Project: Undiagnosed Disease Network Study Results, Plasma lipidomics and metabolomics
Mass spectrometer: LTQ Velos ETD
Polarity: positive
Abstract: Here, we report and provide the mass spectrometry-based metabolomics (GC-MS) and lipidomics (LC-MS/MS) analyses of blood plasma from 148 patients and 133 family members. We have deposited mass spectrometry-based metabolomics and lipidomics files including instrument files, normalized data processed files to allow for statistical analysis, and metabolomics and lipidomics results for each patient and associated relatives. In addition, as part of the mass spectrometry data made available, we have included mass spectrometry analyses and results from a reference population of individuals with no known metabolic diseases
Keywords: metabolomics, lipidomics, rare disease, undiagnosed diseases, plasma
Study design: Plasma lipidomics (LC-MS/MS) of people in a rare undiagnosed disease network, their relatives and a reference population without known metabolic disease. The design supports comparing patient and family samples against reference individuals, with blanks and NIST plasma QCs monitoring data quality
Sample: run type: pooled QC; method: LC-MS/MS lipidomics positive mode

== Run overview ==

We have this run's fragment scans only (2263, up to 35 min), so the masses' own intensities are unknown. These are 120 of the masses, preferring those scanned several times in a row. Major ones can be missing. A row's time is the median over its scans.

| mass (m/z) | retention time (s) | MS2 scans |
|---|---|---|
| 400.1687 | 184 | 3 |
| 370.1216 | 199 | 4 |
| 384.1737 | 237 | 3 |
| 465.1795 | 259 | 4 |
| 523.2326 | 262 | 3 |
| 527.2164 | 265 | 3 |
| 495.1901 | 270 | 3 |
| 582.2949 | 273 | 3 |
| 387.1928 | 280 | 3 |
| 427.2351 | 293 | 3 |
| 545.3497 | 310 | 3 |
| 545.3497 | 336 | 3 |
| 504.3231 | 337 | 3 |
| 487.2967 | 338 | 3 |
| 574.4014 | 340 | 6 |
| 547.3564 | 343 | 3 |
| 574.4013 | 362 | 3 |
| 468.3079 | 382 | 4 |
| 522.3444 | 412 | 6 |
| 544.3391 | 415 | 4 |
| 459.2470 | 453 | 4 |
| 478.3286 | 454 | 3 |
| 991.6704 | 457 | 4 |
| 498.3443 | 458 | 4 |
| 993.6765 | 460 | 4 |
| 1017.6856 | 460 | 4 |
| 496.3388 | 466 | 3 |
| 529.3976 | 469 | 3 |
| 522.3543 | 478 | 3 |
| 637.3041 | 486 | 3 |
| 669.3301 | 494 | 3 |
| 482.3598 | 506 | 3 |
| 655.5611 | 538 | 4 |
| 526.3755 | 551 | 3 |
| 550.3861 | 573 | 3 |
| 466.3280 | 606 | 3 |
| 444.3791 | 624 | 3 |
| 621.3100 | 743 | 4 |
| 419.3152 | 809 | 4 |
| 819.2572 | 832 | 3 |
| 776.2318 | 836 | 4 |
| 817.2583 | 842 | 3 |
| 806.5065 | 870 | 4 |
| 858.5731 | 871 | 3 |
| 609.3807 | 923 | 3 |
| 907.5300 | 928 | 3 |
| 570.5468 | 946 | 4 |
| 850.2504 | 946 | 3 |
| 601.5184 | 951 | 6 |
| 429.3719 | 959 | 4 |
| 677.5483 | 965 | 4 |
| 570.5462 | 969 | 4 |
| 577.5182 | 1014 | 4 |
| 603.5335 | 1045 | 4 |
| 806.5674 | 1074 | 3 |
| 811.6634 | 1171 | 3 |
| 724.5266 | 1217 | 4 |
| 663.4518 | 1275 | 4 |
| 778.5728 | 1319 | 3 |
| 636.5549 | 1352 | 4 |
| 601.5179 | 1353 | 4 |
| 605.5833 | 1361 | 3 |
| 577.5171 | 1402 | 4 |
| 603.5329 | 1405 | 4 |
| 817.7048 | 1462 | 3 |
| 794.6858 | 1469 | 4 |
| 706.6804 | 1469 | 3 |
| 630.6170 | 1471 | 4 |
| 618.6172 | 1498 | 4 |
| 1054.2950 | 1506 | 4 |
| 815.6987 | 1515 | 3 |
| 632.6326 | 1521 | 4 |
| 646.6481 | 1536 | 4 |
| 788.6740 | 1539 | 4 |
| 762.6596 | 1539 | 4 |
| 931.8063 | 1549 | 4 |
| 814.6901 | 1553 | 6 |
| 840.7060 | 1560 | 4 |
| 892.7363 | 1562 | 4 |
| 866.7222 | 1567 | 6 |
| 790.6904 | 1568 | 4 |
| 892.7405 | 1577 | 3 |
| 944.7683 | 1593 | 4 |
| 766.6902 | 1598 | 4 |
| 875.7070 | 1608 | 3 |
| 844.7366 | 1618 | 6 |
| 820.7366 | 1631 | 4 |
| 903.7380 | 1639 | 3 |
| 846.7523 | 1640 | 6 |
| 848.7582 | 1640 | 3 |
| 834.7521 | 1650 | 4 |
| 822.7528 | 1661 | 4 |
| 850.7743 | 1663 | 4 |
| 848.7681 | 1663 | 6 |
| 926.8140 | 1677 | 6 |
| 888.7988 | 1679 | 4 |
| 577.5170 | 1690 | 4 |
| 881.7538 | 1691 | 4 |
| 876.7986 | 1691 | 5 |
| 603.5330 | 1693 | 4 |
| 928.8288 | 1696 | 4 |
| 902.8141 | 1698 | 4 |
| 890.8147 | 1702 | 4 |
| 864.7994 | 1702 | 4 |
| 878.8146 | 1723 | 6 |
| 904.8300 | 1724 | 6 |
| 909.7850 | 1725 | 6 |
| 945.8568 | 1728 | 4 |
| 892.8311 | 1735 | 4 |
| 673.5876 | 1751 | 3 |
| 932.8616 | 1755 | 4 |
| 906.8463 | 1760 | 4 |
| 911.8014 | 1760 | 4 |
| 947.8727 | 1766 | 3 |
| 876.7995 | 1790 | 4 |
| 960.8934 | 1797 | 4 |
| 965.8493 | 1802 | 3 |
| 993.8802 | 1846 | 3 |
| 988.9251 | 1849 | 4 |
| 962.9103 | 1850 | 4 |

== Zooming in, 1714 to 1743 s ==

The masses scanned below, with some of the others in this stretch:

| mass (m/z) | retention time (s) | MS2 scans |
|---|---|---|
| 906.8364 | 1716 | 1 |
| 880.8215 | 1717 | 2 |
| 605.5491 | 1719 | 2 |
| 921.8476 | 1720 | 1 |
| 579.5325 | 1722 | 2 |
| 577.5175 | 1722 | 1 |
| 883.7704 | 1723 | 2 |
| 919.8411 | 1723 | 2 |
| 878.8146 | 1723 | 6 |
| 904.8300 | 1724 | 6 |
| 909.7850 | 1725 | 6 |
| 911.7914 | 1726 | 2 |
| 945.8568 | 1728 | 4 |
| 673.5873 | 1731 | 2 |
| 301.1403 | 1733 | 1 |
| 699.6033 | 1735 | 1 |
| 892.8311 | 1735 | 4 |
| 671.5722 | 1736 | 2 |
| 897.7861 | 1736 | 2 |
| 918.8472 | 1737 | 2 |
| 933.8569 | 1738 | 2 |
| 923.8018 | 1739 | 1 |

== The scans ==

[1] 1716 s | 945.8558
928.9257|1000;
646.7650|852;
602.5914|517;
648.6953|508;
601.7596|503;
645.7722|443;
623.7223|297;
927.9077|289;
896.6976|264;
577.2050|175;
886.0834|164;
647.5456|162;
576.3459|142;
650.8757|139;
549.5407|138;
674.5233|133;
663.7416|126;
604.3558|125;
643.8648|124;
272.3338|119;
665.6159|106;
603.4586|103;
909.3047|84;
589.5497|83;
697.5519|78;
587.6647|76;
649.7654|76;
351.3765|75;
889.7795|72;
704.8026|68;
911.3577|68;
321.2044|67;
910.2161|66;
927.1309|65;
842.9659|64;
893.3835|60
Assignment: Tentative composition C59H113N2O6+. Another ion of the same compound would help confirm this.

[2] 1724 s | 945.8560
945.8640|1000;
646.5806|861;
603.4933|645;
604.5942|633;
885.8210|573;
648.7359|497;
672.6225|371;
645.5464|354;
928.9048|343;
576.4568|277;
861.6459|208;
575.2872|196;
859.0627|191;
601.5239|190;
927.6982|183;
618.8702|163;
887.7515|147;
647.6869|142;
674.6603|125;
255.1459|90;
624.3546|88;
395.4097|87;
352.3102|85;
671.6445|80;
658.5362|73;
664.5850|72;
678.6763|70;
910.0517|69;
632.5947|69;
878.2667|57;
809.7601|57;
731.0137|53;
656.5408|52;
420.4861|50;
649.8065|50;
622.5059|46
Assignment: Tentative composition C59H113N2O6+. Another ion of the same compound would help confirm this.

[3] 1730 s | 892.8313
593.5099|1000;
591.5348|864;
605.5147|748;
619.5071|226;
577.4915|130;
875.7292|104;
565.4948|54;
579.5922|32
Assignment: Composition C56H110NO6+; not identified further. A better scan would help confirm this.

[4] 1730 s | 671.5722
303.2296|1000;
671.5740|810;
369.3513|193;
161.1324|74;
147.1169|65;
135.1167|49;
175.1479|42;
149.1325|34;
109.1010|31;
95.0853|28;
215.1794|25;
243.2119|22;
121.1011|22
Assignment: Fragment formulas: 369.3513 C27H45+, 303.2296 C18H32NaO2+. Tentatively the lipid CE 18:2 (C45H76O2, [M+Na]+).

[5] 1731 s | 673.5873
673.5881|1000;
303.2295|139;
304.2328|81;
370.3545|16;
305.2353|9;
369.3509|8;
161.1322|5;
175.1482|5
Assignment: Tentative composition C47H77O2+. A better scan would help confirm this.

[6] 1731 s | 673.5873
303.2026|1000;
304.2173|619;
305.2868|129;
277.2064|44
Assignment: Tentative composition C47H77O2+. A better scan would help confirm this.

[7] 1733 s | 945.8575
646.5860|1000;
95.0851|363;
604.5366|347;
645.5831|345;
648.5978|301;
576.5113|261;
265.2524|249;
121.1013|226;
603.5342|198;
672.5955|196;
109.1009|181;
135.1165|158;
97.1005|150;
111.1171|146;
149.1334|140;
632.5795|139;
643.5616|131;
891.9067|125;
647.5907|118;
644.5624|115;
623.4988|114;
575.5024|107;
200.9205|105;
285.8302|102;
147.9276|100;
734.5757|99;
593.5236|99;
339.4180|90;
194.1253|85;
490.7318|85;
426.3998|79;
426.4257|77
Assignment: Tentative composition C59H113N2O6+. Another ion of the same compound would help confirm this.

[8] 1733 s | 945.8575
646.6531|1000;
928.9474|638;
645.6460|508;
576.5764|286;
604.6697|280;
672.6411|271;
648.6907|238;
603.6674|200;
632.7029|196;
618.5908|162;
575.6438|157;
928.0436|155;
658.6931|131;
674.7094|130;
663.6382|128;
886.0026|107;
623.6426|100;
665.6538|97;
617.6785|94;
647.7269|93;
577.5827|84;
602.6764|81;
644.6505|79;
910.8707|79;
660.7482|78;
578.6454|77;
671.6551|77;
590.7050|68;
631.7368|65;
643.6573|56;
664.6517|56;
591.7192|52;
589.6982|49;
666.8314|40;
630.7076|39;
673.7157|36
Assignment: Tentative composition C59H113N2O6+. Another ion of the same compound would help confirm this.

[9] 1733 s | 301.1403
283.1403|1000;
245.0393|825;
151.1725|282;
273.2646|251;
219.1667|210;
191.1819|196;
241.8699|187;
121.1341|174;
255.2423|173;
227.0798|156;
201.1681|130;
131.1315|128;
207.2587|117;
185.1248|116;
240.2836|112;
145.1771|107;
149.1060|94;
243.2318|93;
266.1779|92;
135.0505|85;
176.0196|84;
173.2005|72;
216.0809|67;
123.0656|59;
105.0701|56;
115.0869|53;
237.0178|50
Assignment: Composition C16H22NaO4+; not identified further. A better scan would help confirm this. Much of the strong signal is not assigned to this ion.

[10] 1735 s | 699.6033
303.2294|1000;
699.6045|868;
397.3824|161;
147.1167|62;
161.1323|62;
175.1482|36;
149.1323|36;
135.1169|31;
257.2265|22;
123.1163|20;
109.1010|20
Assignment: Assigned product ions: 397.3824 C29H49+, 303.2294 C18H32NaO2+, 161.1323 C12H17+, 147.1167 C11H15+. Likely SE 29:1/18:2, CCCCCC=CCC=CCCCCCCCC(=O)OC1CCC2(C)C(=CCC3C2CCC2(C)C(C(C)CCC(CC)C(C)C)CCC32)C1 or a close isomer (C47H80O2, [M+Na]+).

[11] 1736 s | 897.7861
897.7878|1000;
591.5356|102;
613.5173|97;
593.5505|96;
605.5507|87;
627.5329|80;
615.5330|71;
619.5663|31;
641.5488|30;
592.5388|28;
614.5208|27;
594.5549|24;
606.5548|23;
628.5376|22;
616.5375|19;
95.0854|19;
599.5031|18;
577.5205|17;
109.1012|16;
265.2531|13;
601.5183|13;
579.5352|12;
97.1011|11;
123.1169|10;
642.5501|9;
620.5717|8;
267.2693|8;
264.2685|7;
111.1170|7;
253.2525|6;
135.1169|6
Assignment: Fragment formulas: 627.5329 C39H72NaO4+, 619.5663 C40H75O4+, 613.5173 C38H70NaO4+, 605.5507 C39H73O4+, 593.5505 C38H73O4+, 591.5356 C38H71O4+. Ion C56H106NaO6+, likely [M+Na]+ of C56H106O6; structure open. Class: Glycerolipids.

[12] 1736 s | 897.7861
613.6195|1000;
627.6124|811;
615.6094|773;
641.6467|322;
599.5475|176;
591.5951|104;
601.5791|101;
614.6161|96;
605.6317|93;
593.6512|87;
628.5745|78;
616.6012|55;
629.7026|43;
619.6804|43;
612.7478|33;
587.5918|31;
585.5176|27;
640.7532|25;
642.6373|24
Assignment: Tentative composition C56H106NaO6+. A better scan would help confirm this.

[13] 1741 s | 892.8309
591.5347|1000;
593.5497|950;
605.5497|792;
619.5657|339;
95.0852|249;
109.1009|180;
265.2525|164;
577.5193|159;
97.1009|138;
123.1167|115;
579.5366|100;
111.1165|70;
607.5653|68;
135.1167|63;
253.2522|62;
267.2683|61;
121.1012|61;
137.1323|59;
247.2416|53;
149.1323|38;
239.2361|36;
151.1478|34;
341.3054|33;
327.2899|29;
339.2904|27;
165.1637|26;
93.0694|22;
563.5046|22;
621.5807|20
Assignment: Elutes with scan 11, and the two masses fit one molecule, C56H106O6, as [M+Na]+ there and [M+NH4]+ here. Fragment formulas: 605.5497 C39H73O4+, 593.5497 C38H73O4+, 591.5347 C38H71O4+. Level 3: TG 53:1 | C56H106O6 | [M+NH4]+.

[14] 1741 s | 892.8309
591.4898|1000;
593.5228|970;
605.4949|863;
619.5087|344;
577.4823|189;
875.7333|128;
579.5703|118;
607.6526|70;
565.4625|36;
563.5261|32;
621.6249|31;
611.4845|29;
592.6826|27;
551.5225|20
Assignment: Comes out with scan 11, and the two masses fit one molecule, C56H106O6, as [M+Na]+ there and [M+NH4]+ here. So this ion is probably C56H110NO6+.

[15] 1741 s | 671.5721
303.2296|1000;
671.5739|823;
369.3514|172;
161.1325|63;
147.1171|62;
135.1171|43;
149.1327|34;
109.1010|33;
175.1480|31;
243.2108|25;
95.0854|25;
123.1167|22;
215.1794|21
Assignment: Fragment formulas: 369.3514 C27H45+, 303.2296 C18H32NaO2+, 161.1325 C12H17+. Tentatively the lipid CE 18:2 (C45H76O2, [M+Na]+).

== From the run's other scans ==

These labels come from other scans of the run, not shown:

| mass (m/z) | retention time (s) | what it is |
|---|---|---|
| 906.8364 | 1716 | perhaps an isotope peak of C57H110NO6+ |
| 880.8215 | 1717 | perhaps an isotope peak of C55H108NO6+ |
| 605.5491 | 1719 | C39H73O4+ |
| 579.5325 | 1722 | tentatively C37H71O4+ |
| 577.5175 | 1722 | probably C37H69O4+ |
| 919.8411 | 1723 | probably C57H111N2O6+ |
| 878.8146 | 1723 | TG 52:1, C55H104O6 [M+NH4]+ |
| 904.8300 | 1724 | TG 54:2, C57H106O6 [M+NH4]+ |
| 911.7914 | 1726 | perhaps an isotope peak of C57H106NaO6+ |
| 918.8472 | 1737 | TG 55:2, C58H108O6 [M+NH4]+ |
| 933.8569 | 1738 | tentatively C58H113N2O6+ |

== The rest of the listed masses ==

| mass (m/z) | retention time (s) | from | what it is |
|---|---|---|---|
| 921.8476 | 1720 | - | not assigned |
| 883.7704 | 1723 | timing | probably [M+Na]+ of the molecule that gives 878.8146 (TG 52:1) |
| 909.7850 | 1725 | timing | probably [M+Na]+ of the molecule that gives 904.8300 (TG 54:2) |
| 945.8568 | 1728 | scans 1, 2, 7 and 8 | tentatively C59H113N2O6+ |
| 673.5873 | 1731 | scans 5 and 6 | tentatively C47H77O2+ |
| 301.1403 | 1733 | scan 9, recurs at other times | probably C16H22NaO4+ (the spectrum may be mixed) (perhaps background, or a peak's tail) |
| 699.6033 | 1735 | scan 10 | likely SE 29:1/18:2 or an isomer, C47H80O2 [M+Na]+ |
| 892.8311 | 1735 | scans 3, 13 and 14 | TG 53:1, C56H106O6 [M+NH4]+ |
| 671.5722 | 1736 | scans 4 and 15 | tentatively CE 18:2, C45H76O2 [M+Na]+ |
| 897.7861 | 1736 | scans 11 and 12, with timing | probably [M+Na]+ of the molecule that gives 892.8311 (TG 53:1) |
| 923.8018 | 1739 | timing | probably [M+Na]+ of the molecule that gives 918.8472 (TG 55:2) |

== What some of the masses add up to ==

- At 1723 s, 2 masses probably come from one molecule, TG 52:1 (C55H104O6): 878.8146 [M+NH4]+ and 883.7704 [M+Na]+.
- At 1724 s, 2 masses probably come from one molecule, TG 54:2 (C57H106O6): 904.8300 [M+NH4]+ and 909.7850 [M+Na]+.
- At 1735 s, 2 masses probably come from one molecule, TG 53:1 (C56H106O6): 892.8311 [M+NH4]+ and 897.7861 [M+Na]+.
- At 1737 s, 2 masses probably come from one molecule, TG 55:2 (C58H108O6): 918.8472 [M+NH4]+ and 923.8018 [M+Na]+.